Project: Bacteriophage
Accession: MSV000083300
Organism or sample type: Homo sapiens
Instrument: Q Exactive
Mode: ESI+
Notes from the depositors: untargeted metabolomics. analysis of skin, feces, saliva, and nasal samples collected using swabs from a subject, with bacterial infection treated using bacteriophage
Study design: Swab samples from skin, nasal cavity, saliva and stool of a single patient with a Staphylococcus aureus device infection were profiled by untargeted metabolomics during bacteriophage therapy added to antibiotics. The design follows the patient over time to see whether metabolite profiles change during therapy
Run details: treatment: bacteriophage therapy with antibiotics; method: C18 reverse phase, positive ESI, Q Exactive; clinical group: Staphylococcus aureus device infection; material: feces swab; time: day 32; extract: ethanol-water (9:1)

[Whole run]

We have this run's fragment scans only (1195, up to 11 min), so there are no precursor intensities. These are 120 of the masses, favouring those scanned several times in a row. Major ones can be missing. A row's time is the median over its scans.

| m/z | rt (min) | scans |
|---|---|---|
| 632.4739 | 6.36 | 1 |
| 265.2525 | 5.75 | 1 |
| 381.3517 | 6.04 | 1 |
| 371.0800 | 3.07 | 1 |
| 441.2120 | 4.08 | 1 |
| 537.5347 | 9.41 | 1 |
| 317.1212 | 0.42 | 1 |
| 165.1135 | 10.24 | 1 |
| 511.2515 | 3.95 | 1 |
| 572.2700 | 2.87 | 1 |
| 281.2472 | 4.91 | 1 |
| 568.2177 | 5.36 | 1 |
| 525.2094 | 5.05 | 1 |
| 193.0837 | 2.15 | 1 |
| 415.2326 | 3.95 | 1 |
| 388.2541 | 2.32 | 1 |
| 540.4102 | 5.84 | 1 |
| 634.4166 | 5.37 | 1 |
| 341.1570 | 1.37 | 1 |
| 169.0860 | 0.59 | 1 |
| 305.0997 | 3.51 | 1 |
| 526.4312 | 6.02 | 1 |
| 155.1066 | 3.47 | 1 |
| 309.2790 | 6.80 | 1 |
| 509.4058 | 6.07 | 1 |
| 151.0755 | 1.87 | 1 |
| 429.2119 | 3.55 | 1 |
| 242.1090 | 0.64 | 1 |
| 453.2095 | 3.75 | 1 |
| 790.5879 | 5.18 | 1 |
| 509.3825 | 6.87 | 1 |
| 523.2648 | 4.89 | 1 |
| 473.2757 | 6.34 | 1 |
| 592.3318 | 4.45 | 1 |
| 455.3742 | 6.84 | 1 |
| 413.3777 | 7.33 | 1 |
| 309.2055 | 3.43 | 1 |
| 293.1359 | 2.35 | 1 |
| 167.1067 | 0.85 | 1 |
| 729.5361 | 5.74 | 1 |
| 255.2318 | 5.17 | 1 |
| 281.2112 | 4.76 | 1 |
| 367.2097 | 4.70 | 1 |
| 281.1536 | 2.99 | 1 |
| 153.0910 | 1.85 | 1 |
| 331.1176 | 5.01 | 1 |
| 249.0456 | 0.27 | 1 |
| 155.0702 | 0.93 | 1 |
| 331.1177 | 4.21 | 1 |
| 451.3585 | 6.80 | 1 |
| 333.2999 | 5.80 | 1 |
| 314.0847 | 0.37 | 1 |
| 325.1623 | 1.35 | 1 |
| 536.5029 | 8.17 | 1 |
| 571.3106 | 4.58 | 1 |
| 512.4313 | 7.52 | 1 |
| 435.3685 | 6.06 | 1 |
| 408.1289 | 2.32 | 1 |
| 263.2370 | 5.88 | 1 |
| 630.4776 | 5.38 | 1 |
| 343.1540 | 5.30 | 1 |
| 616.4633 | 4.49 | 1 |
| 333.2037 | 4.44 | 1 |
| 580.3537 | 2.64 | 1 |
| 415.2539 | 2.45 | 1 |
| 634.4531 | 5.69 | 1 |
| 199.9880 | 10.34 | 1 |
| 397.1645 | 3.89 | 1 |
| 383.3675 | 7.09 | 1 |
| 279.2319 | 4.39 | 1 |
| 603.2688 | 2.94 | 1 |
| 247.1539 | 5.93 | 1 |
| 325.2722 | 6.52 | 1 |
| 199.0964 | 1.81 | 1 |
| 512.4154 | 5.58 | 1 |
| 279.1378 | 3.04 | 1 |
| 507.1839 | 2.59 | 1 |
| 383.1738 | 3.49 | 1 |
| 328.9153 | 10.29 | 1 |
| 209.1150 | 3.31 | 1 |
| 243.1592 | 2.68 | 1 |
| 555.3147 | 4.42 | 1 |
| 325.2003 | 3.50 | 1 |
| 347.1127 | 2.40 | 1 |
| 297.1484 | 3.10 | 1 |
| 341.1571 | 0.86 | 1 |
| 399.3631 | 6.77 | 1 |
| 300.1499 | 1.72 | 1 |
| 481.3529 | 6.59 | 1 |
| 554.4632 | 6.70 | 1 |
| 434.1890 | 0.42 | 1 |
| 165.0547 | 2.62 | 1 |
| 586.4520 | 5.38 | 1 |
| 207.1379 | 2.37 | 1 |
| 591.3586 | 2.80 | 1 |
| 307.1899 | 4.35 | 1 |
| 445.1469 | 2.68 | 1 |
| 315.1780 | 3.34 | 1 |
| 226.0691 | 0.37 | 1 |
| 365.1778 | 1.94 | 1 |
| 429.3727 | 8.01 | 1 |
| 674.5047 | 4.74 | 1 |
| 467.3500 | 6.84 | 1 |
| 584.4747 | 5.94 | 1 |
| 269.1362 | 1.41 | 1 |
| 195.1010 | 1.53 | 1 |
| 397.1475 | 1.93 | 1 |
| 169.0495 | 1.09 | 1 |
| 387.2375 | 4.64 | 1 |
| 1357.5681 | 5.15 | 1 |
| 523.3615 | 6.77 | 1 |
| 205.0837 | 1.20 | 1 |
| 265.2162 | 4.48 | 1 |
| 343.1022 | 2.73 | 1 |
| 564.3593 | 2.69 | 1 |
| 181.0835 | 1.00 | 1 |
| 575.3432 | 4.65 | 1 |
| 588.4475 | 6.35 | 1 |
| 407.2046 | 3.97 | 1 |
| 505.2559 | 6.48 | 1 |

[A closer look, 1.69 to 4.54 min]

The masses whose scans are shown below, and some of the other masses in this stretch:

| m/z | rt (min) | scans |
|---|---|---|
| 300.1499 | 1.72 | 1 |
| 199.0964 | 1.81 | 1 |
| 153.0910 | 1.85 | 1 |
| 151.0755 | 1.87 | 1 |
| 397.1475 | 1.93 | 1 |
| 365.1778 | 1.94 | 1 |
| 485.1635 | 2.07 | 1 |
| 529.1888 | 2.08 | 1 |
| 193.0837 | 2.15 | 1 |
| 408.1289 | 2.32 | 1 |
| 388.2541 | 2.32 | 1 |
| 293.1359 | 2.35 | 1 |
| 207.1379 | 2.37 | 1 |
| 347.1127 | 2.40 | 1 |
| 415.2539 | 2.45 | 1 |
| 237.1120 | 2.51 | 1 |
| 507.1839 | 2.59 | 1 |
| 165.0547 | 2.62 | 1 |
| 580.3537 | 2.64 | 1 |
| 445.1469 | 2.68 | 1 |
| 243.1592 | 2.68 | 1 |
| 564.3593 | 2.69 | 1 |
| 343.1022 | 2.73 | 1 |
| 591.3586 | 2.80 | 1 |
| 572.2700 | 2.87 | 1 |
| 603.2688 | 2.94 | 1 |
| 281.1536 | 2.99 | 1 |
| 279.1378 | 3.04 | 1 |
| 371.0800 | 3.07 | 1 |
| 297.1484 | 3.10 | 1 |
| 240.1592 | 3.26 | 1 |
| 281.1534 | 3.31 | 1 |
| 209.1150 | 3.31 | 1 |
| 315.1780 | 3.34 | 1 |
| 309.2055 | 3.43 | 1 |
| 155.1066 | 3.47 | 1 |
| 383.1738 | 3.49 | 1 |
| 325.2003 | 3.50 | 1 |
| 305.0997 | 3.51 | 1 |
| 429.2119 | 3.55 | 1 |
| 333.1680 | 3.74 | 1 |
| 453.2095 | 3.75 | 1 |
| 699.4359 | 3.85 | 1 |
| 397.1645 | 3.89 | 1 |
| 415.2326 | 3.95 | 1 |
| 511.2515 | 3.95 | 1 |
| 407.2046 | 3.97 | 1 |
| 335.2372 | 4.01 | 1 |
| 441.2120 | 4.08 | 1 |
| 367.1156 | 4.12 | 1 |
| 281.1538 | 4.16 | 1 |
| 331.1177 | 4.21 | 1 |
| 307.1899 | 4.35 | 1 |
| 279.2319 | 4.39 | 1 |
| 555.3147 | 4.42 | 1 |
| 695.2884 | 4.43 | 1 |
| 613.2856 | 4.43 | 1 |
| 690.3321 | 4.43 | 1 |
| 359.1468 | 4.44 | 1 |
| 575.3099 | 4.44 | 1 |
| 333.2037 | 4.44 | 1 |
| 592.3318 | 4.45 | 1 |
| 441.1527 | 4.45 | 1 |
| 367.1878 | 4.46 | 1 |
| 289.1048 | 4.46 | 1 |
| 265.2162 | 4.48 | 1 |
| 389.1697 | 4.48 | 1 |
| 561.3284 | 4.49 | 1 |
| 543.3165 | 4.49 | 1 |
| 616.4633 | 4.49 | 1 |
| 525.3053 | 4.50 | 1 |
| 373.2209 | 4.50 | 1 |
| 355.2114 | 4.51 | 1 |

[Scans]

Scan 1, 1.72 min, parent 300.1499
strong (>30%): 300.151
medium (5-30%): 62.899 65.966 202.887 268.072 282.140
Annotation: Ion formula probably C13H24NaO6+. What was isolated is the M+1 isotope of that ion.

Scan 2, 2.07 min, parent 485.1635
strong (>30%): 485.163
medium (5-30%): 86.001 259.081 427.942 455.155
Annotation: Ion formula probably C20H30NaO12+.

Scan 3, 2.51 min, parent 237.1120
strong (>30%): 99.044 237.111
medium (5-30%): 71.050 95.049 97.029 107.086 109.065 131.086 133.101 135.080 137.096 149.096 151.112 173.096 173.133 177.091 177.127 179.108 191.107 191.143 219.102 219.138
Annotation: Ion C13H17O4+, likely [M+H]+ of C13H16O4; structure open. Confidence 0.83.
Annotated peaks: 237.111: precursor | 219.102: C13H15O3+ loss of H2O | 191.107: C12H15O2+ loss of CH2O2 | 179.108: C11H15O2+ loss of C2H2O2 | 177.091: C11H13O2+ loss of C2H4O2 | 173.096: C12H13O+ loss of CH2O2 + H2O | 151.112: C10H15O+ loss of C3H2O3 | 149.096: C10H13O+ loss of C3H4O3 | 137.096: C9H13O+ loss of C4H4O3 | 135.080: C9H11O+ loss of C4H6O3 | 133.101: C10H13+ loss of C3H4O4 | 131.086: C10H11+ loss of C3H6O4 | 109.065: C7H9O+ loss of C6H8O3 | 107.086: C8H11+ loss of C5H6O4 | 99.044: C5H7O2+ loss of C8H10O2 | 97.029: C5H5O2+ loss of C8H12O2 | 95.049: C6H7O+ loss of C7H10O3 | 71.050: C4H7O+ loss of C9H10O3

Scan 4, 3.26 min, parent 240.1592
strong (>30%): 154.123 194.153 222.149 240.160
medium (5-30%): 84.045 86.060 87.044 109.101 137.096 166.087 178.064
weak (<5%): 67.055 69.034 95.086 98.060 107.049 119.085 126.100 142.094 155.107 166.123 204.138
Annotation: Ion C13H22NO3+, likely [M+H]+ of C13H21NO3; structure open. Confidence 0.79.
Annotated peaks: 240.160: precursor | 222.149: C13H20NO2+ loss of H2O | 194.153: C12H20NO+ loss of CH2O2 | 166.087: C9H12NO2+ loss of C4H10O | 155.107: C9H15O2+ loss of C4H7NO | 154.123: C9H16NO+ loss of C4H6O2 | 137.096: C9H13O+ loss of C4H9NO2 | 109.101: C8H13+ loss of C5H9NO3 | 107.049: C7H7O+ loss of C6H15NO2 | 87.044: C4H7O2+ loss of C9H15NO | 86.060: C4H8NO+ loss of C9H14O2 | 84.045: C4H6NO+ loss of C9H16O2 | 69.034: C4H5O+ loss of C9H17NO2

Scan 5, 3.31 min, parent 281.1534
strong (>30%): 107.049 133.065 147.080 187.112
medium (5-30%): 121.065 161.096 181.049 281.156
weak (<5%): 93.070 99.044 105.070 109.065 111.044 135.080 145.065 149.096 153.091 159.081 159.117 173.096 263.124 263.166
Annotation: Ion formula C19H21O2+; adduct and structure open. Confidence 0.98.
Annotated peaks: 281.156: precursor | 187.112: C13H15O+ loss of C6H6O | 161.096: C11H13O+ loss of C8H8O | 147.080: C10H11O+ loss of C9H10O | 145.065: C10H9O+ loss of C9H12O | 133.065: C9H9O+ loss of C10H12O | 121.065: C8H9O+ loss of C11H12O | 107.049: C7H7O+ loss of C12H14O

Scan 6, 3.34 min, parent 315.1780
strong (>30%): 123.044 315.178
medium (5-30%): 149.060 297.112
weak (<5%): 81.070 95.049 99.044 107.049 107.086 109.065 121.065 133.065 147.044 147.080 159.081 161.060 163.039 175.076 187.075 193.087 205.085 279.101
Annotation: Tentative formulas, best first: C14H28NaO6+, score 0.08. Fragments with one fitting formula: 107.049 C7H7O+.

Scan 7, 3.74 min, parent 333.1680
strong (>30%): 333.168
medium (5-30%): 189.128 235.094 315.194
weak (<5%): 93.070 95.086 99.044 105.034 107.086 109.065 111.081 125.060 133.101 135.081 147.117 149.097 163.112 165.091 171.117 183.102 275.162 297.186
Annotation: Ion formula probably C17H26NaO5+. Confidence 0.56.
Annotated peaks: 333.168: precursor | 275.162: C15H24NaO3+ loss of C2H2O2 | 235.094: C11H16NaO4+ loss of C6H10O | 189.128: C13H17O+ loss of C4H9NaO4 | 183.102: C10H15O3+ loss of C7H11NaO2 | 171.117: C13H15+ | 165.091: C10H13O2+ loss of C7H13NaO3 | 163.112: C11H15O+ loss of C6H11NaO4 | 149.097: C10H13O+ loss of C7H13NaO4 | 147.117: C11H15+ loss of C6H11NaO5 | 135.081: C9H11O+ loss of C8H15NaO4 | 133.101: C10H13+ | 125.060: C7H9O2+ | 111.081: C7H11O+ | 109.065: C7H9O+ | 107.086: C8H11+ | 105.034: C7H5O+ | 99.044: C5H7O2+ | 95.086: C7H11+ | 93.070: C7H9+

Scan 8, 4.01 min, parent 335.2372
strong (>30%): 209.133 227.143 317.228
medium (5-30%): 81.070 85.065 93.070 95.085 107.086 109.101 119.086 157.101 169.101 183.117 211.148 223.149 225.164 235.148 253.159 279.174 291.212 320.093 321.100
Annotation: Ion formula probably C24H31O+. Confidence 0.85.
Annotated peaks: 291.212: C22H27+ loss of C2H4O | 279.174: C20H23O+ loss of C4H8 | 253.159: C18H21O+ loss of C6H10 | 235.148: C18H19+ loss of C6H12O | 227.143: C16H19O+ loss of C8H12 | 225.164: C17H21+ loss of C7H10O | 223.149: C17H19+ loss of C7H12O | 211.148: C16H19+ loss of C8H12O | 209.133: C16H17+ loss of C8H14O | 183.117: C14H15+ loss of C10H16O | 169.101: C13H13+ loss of C11H18O | 157.101: C12H13+ loss of C12H18O | 119.086: C9H11+ | 109.101: C8H13+ | 107.086: C8H11+ | 95.085: C7H11+ | 93.070: C7H9+ | 85.065: C5H9O+ | 81.070: C6H9+

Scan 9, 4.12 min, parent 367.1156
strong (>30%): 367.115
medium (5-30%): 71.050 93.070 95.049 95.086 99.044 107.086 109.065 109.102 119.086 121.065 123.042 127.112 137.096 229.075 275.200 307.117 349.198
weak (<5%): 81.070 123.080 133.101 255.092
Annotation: Ion formula probably C19H20NaO6+. This scan alone may not settle the call. Confidence 0.74.
Annotated peaks: 367.115: precursor | 307.117: C16H19O6+ loss of C3HNa | 137.096: C9H13O+ | 133.101: C10H13+ | 127.112: C8H15O+ | 123.080: C8H11O+ | 123.042: C5H8NaO2+ | 121.065: C8H9O+ | 119.086: C9H11+ | 109.102: C8H13+ | 109.065: C7H9O+ | 107.086: C8H11+ | 99.044: C5H7O2+ | 95.086: C7H11+ | 95.049: C6H7O+ | 93.070: C7H9+ | 81.070: C6H9+ | 71.050: C4H7O+

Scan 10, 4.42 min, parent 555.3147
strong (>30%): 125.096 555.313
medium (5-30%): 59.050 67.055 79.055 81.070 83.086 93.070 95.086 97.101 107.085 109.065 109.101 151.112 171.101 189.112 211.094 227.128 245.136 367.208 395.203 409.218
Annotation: Ion formula probably C27H48NaO10+.
Annotated peaks: 555.313: precursor | 395.203: C19H32NaO7+ loss of C8H16O3 | 245.136: C10H22NaO5+ | 227.128: C12H19O4+ | 211.094: C9H16NaO4+ | 189.112: C9H17O4+ | 171.101: C9H15O3+ | 151.112: C10H15O+ | 125.096: C8H13O+ | 109.101: C8H13+ | 109.065: C7H9O+ | 107.085: C8H11+ | 97.101: C7H13+ | 95.086: C7H11+ | 93.070: C7H9+ | 83.086: C6H11+ | 81.070: C6H9+ | 79.055: C6H7+ | 67.055: C5H7+ | 59.050: C3H7O+

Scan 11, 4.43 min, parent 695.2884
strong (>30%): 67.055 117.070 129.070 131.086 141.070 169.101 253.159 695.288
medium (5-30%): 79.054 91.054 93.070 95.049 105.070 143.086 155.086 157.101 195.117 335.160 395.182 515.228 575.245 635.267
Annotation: Ion C32H48NaO15+, likely [M+Na]+ of C32H48O15; structure open. Another ion of the same compound would help confirm this. Confidence 0.76.
Annotated peaks: 695.288: precursor | 635.267: C30H44NaO13+ loss of C2H4O2 | 575.245: C28H40NaO11+ loss of C4H8O4 | 395.182: C22H28NaO5+ | 253.159: C18H21O+ | 195.117: C15H15+ | 169.101: C13H13+ | 157.101: C12H13+ | 155.086: C12H11+ | 143.086: C11H11+ | 141.070: C11H9+ | 131.086: C10H11+ | 129.070: C10H9+ | 117.070: C9H9+ | 105.070: C8H9+ | 95.049: C6H7O+ | 93.070: C7H9+ | 91.054: C7H7+ | 79.054: C6H7+ | 67.055: C5H7+

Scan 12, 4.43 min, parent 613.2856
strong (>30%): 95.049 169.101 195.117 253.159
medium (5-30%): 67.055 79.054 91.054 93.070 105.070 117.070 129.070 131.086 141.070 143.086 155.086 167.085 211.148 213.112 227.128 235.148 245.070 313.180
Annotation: Tentative formulas, best first: C30H45O13+, score 0.85. The first would be C30H44O13 as [M+H]+. Under C30H45O13+: peaks explained: 313.180 C20H25O3+, 253.159 C18H21O+, 235.148 C18H19+, 227.128 C12H19O4+, 213.112 C11H17O4+, 211.148 C16H19+, 195.117 C15H15+, 169.101 C13H13+, 167.085 C13H11+, 155.086 C12H11+, 143.086 C11H11+, 141.070 C11H9+, 131.086 C10H11+, 129.070 C10H9+, 117.070 C9H9+, 105.070 C8H9+, 95.049 C6H7O+, 93.070 C7H9+, 91.054 C7H7+, 79.054 C6H7+, 67.055 C5H7+.

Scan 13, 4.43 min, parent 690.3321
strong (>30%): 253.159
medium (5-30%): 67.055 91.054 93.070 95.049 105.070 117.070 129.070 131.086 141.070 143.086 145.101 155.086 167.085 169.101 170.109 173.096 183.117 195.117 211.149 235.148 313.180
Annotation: Elutes with scan 11, and the two masses fit one molecule, C32H48O15, as [M+Na]+ there and [M+NH4]+ here. The ion is then C32H52NO15+.
Annotated peaks: 313.180: C20H25O3+ | 253.159: C18H21O+ | 235.148: C18H19+ | 211.149: C16H19+ | 195.117: C15H15+ | 183.117: C14H15+ | 173.096: C12H13O+ | 169.101: C13H13+ | 167.085: C13H11+ | 155.086: C12H11+ | 145.101: C11H13+ | 143.086: C11H11+ | 141.070: C11H9+ | 131.086: C10H11+ | 129.070: C10H9+ | 117.070: C9H9+ | 105.070: C8H9+ | 95.049: C6H7O+ | 93.070: C7H9+ | 91.054: C7H7+ | 67.055: C5H7+

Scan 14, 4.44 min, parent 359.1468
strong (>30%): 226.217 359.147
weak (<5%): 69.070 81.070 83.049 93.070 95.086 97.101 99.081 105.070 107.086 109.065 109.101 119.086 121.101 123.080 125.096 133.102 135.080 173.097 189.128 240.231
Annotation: Ion C18H24NaO6+, likely [M+Na]+ of C18H24O6; structure open.

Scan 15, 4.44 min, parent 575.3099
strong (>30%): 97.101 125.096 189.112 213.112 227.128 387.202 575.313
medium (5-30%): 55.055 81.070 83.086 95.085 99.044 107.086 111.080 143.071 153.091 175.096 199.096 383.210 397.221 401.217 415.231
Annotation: Fragments with one fitting formula: 153.091 C9H13O2+, 143.071 C7H11O3+, 125.096 C8H13O+, 111.080 C7H11O+, 107.086 C8H11+, 99.044 C5H7O2+, 97.101 C7H13+, 95.085 C7H11+, 83.086 C6H11+, 81.070 C6H9+, 55.055 C4H7+.

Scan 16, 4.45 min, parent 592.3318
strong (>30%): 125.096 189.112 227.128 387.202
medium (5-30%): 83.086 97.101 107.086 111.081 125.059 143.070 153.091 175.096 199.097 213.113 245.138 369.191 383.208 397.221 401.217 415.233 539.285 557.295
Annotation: Ion formula probably C28H50NO12+.
Annotated peaks: 557.295: C28H45O11+ loss of H2O + NH3 | 539.285: C28H43O10+ loss of 2 H2O + NH3 | 415.233: C21H35O8+ loss of C7H15NO4 | 401.217: C20H33O8+ loss of C8H17NO4 | 397.221: C21H33O7+ loss of C7H17NO5 | 387.202: C19H31O8+ | 383.208: C20H31O7+ | 369.191: C19H29O7+ | 245.138: C12H21O5+ | 227.128: C12H19O4+ | 213.113: C11H17O4+ | 199.097: C10H15O4+ | 189.112: C9H17O4+ | 175.096: C8H15O4+ | 153.091: C9H13O2+ | 143.070: C7H11O3+ | 125.096: C8H13O+ | 125.059: C7H9O2+ | 111.081: C7H11O+ | 107.086: C8H11+ | 97.101: C7H13+ | 83.086: C6H11+

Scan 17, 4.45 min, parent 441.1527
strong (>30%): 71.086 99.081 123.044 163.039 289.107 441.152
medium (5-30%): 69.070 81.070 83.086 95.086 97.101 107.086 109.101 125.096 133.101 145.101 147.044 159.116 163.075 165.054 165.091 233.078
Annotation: Ion C22H26NaO8+, likely [M+Na]+ of C22H26O8; structure open. This scan alone may not settle the call. Confidence 0.80.
Annotated peaks: 441.152: precursor | 289.107: C16H17O5+ loss of C6H9NaO3 | 233.078: C11H14NaO4+ | 165.091: C10H13O2+ | 165.054: C9H9O3+ | 163.075: C10H11O2+ | 163.039: C9H7O3+ | 159.116: C12H15+ | 147.044: C9H7O2+ | 145.101: C11H13+ | 133.101: C10H13+ | 125.096: C8H13O+ | 123.044: C7H7O2+ | 109.101: C8H13+ | 107.086: C8H11+ | 99.081: C6H11O+ | 97.101: C7H13+ | 95.086: C7H11+ | 83.086: C6H11+ | 81.070: C6H9+ | 71.086: C5H11+ | 69.070: C5H9+

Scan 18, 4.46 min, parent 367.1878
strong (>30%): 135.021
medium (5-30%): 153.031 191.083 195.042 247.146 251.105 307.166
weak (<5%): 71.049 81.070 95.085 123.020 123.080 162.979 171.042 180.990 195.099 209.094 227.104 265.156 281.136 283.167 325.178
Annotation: Ion C16H32O7P+, likely [M+H]+ of C16H31O7P; structure open. Another ion of the same compound would help confirm this. Confidence 0.85.
Annotated peaks: 251.105: C10H20O5P+ loss of C6H12O2 | 247.146: C12H24O3P+ loss of C4H8O4 | 195.042: C6H12O5P+ loss of C10H20O2 | 191.083: C8H16O3P+ loss of C8H16O4 | 180.990: C4H6O6P+ loss of C12H26O | 153.031: C4H10O4P+ | 135.021: C4H8O3P+

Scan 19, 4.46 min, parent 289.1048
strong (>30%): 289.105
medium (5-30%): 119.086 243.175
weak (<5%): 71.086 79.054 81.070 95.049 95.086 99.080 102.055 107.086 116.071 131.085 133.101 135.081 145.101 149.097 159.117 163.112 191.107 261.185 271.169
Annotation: Ion C14H18NaO5+, likely [M+Na]+ of C14H18O5; structure open. Confidence 0.87.
Annotated peaks: 289.105: precursor | 191.107: C12H15O2+ loss of C2H3NaO3 | 163.112: C11H15O+ loss of C3H3NaO4 | 159.117: C12H15+ loss of C2H3NaO5 | 149.097: C10H13O+ loss of C4H5NaO4 | 145.101: C11H13+ loss of C3H5NaO5 | 135.081: C9H11O+ loss of C5H7NaO4 | 133.101: C10H13+ loss of C4H5NaO5 | 131.085: C10H11+ loss of C4H7NaO5 | 119.086: C9H11+ loss of C5H7NaO5 | 107.086: C8H11+ loss of C6H7NaO5 | 99.080: C6H11O+ loss of C8H7NaO4 | 95.086: C7H11+ loss of C7H7NaO5 | 95.049: C6H7O+ loss of C8H11NaO4 | 81.070: C6H9+ | 79.054: C6H7+ | 71.086: C5H11+

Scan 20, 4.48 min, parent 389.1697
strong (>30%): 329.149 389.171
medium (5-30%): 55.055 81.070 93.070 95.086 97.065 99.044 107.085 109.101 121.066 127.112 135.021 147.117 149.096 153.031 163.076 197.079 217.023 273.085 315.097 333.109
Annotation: Appears at about the same time as scan 18, and together they fit one molecule, C16H31O7P, as [M+H]+ there and [M+Na]+ here. That would make the ion C16H31NaO7P+.
Annotated peaks: 389.171: precursor | 329.149: C14H27NaO5P+ loss of C2H4O2 | 315.097: C12H21NaO6P+ loss of C4H10O | 217.023: C6H11NaO5P+ loss of C10H20O2 | 197.079: C8H14NaO4+ loss of C8H17O3P | 163.076: C10H11O2+ | 149.096: C10H13O+ | 147.117: C11H15+ | 127.112: C8H15O+ | 121.066: C8H9O+ | 109.101: C8H13+ | 107.085: C8H11+ | 99.044: C5H7O2+ | 97.065: C6H9O+ | 95.086: C7H11+ | 93.070: C7H9+ | 81.070: C6H9+ | 55.055: C4H7+

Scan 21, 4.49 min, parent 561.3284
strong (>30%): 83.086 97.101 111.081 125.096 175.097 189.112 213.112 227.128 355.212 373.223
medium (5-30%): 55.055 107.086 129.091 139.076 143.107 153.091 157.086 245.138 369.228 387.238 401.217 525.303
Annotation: Ion formula probably C28H49O11+.
Annotated peaks: 401.217: C20H33O8+ loss of C8H16O3 | 387.238: C20H35O7+ loss of C8H14O4 | 373.223: C19H33O7+ loss of C9H16O4 | 369.228: C20H33O6+ loss of C8H16O5 | 355.212: C19H31O6+ | 245.138: C12H21O5+ | 227.128: C12H19O4+ | 213.112: C11H17O4+ | 189.112: C9H17O4+ | 175.097: C8H15O4+ | 157.086: C8H13O3+ | 153.091: C9H13O2+ | 143.107: C8H15O2+ | 139.076: C8H11O2+ | 129.091: C7H13O2+ | 125.096: C8H13O+ | 111.081: C7H11O+ | 107.086: C8H11+ | 97.101: C7H13+ | 83.086: C6H11+ | 55.055: C4H7+

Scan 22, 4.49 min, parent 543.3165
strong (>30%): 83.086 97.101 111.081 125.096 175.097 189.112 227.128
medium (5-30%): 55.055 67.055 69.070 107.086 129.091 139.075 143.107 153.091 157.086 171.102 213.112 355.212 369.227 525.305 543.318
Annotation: Ion formula probably C28H47O10+. This scan alone may not settle the call. Confidence 0.86.
Annotated peaks: 543.318: precursor | 525.305: C28H45O9+ loss of H2O | 369.227: C20H33O6+ loss of C8H14O4 | 355.212: C19H31O6+ loss of C9H16O4 | 227.128: C12H19O4+ | 213.112: C11H17O4+ | 189.112: C9H17O4+ | 175.097: C8H15O4+ | 171.102: C9H15O3+ | 157.086: C8H13O3+ | 153.091: C9H13O2+ | 143.107: C8H15O2+ | 139.075: C8H11O2+ | 129.091: C7H13O2+ | 125.096: C8H13O+ | 111.081: C7H11O+ | 107.086: C8H11+ | 97.101: C7H13+ | 83.086: C6H11+ | 69.070: C5H9+ | 67.055: C5H7+ | 55.055: C4H7+

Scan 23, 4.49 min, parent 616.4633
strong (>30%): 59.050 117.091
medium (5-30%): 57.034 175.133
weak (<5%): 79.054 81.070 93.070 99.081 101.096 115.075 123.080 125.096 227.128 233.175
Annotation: Likely PPG (10), CC(O)COC(C)COC(C)COC(C)COC(C)COC(C)COC(C)COC(C)COC(C)COC(C)CO (C30H62O11, [M+NH4]+). Confidence 0.81.
Annotated peaks: 175.133: C9H19O3+ | 117.091: C6H13O2+ | 115.075: C6H11O2+ | 59.050: C3H7O+ | 57.034: C3H5O+
Ranked candidates for C30H62O11 [M+NH4]+: PPG (10), CC(O)COC(C)COC(C)COC(C)COC(C)COC(C)COC(C)COC(C)COC(C)COC(C)CO 81% | CC(O)COC(C)COC(C)COC(C)COC(C)COCC(C)OCC(C)OCC(C)OCC(C)OCC(C)O 6% | something else 13%

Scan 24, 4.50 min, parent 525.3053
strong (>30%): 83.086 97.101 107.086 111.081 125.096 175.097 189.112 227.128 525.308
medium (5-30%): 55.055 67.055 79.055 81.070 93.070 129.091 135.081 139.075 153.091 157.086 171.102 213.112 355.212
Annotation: Ion formula probably C28H45O9+. Another ion of the same compound would help confirm this. Confidence 0.71.
Annotated peaks: 525.308: precursor | 355.212: C19H31O6+ loss of C9H14O3 | 227.128: C12H19O4+ | 213.112: C11H17O4+ | 189.112: C9H17O4+ | 175.097: C8H15O4+ | 171.102: C9H15O3+ | 157.086: C8H13O3+ | 153.091: C9H13O2+ | 139.075: C8H11O2+ | 135.081: C9H11O+ | 129.091: C7H13O2+ | 125.096: C8H13O+ | 111.081: C7H11O+ | 107.086: C8H11+ | 97.101: C7H13+ | 93.070: C7H9+ | 83.086: C6H11+ | 81.070: C6H9+ | 79.055: C6H7+ | 67.055: C5H7+ | 55.055: C4H7+

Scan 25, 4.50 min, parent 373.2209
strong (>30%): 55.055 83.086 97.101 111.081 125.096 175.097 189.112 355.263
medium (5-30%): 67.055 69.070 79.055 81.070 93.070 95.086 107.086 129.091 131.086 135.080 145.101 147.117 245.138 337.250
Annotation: Ion formula probably C19H33O7+. This scan alone may not settle the call. Confidence 0.76.
Annotated peaks: 245.138: C12H21O5+ loss of C7H12O2 | 189.112: C9H17O4+ loss of C10H16O3 | 175.097: C8H15O4+ loss of C11H18O3 | 147.117: C11H15+ | 145.101: C11H13+ | 135.080: C9H11O+ | 131.086: C10H11+ | 129.091: C7H13O2+ | 125.096: C8H13O+ | 111.081: C7H11O+ | 107.086: C8H11+ | 97.101: C7H13+ | 95.086: C7H11+ | 93.070: C7H9+ | 83.086: C6H11+ | 81.070: C6H9+ | 79.055: C6H7+ | 69.070: C5H9+ | 67.055: C5H7+ | 55.055: C4H7+

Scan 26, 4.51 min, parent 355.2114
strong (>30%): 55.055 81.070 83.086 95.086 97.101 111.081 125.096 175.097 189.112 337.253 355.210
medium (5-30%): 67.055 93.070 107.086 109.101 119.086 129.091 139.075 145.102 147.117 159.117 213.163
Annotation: Ion formula probably C19H31O6+. Confidence 0.88.
Annotated peaks: 355.210: precursor | 213.163: C16H21+ | 189.112: C9H17O4+ loss of C10H14O2 | 175.097: C8H15O4+ loss of C11H16O2 | 159.117: C12H15+ loss of C7H16O6 | 147.117: C11H15+ | 145.102: C11H13+ | 139.075: C8H11O2+ | 129.091: C7H13O2+ | 125.096: C8H13O+ | 119.086: C9H11+ | 111.081: C7H11O+ | 109.101: C8H13+ | 107.086: C8H11+ | 97.101: C7H13+ | 95.086: C7H11+ | 93.070: C7H9+ | 83.086: C6H11+ | 81.070: C6H9+ | 67.055: C5H7+ | 55.055: C4H7+

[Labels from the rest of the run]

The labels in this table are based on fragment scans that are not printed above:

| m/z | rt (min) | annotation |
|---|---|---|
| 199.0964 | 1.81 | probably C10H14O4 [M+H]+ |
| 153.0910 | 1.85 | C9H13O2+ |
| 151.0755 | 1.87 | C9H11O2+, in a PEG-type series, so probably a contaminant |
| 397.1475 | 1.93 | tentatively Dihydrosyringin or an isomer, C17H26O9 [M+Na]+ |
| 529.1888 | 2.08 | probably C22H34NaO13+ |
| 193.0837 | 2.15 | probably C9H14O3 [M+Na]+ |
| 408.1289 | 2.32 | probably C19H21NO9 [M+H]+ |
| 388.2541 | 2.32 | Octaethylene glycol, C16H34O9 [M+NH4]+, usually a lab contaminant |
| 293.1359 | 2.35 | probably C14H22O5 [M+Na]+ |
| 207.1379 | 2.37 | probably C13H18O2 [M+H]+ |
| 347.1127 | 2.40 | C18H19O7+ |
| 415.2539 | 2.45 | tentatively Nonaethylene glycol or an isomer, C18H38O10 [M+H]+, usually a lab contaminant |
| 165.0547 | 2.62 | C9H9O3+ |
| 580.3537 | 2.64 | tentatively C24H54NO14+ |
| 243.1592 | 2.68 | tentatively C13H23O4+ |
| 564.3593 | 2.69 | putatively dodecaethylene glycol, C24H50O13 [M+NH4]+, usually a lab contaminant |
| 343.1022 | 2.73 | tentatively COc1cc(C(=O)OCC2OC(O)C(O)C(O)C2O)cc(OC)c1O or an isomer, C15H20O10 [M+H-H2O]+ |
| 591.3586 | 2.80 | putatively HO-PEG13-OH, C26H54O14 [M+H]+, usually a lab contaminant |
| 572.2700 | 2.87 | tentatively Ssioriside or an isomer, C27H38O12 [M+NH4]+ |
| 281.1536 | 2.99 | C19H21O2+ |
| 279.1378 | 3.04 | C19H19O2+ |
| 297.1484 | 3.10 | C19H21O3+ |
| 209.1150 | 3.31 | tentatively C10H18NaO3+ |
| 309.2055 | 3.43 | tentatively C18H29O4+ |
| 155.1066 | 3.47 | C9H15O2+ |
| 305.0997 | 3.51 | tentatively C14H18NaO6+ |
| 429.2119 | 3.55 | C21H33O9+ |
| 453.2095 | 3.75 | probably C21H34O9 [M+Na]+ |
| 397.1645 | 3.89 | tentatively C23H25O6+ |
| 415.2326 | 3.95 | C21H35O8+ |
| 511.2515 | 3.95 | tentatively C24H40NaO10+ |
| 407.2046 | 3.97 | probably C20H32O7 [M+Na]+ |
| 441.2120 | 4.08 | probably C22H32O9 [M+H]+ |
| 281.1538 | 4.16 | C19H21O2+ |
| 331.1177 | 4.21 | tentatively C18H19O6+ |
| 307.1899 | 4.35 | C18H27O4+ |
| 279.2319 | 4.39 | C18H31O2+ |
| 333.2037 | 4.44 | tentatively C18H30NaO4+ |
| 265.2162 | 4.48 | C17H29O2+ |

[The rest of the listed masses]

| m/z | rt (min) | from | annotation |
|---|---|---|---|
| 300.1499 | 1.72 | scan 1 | perhaps an isotope peak of C13H24NaO6+ |
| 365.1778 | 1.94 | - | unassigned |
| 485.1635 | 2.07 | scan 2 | tentatively C20H30NaO12+ |
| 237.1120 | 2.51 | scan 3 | probably C13H16O4 [M+H]+ |
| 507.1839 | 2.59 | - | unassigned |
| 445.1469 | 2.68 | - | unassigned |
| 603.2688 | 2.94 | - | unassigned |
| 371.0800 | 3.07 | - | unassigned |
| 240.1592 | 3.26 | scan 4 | probably C13H21NO3 [M+H]+ |
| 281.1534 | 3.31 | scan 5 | C19H21O2+ |
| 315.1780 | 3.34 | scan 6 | unassigned |
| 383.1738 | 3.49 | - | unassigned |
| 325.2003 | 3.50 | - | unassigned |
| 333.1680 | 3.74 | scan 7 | tentatively C17H26NaO5+ |
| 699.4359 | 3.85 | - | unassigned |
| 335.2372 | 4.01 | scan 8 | tentatively C24H31O+ |
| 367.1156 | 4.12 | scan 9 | tentatively C19H20NaO6+ |
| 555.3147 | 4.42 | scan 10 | tentatively C27H48NaO10+ |
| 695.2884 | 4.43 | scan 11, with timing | probably [M+Na]+ of the molecule that gives 690.3321 (C32H48O15) |
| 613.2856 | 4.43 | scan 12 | unassigned |
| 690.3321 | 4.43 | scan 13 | probably C32H48O15 [M+NH4]+ |
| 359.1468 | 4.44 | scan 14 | probably C18H24O6 [M+Na]+ |
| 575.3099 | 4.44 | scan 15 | unassigned |
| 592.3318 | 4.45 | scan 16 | tentatively C28H50NO12+ |
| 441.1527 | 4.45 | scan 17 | probably C22H26O8 [M+Na]+ |
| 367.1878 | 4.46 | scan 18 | probably C16H31O7P [M+H]+ |
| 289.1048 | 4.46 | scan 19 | probably C14H18O5 [M+Na]+ |
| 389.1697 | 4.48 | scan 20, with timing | probably [M+Na]+ of the molecule that gives 367.1878 (C16H31O7P) |
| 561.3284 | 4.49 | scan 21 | tentatively C28H49O11+ |
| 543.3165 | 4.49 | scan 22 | tentatively C28H47O10+ |
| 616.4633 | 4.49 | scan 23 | likely PPG (10), C30H62O11 [M+NH4]+, usually a lab contaminant |
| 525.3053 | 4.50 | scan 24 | tentatively C28H45O9+ |
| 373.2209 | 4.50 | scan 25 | tentatively C19H33O7+ |
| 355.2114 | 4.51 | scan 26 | tentatively C19H31O6+ |

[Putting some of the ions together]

- At 4.43 min, 2 masses probably come from one molecule, C32H48O15: 690.3321 [M+NH4]+ and 695.2884 [M+Na]+.
- At 4.46 min, 2 masses probably come from one molecule, C16H31O7P: 367.1878 [M+H]+ and 389.1697 [M+Na]+.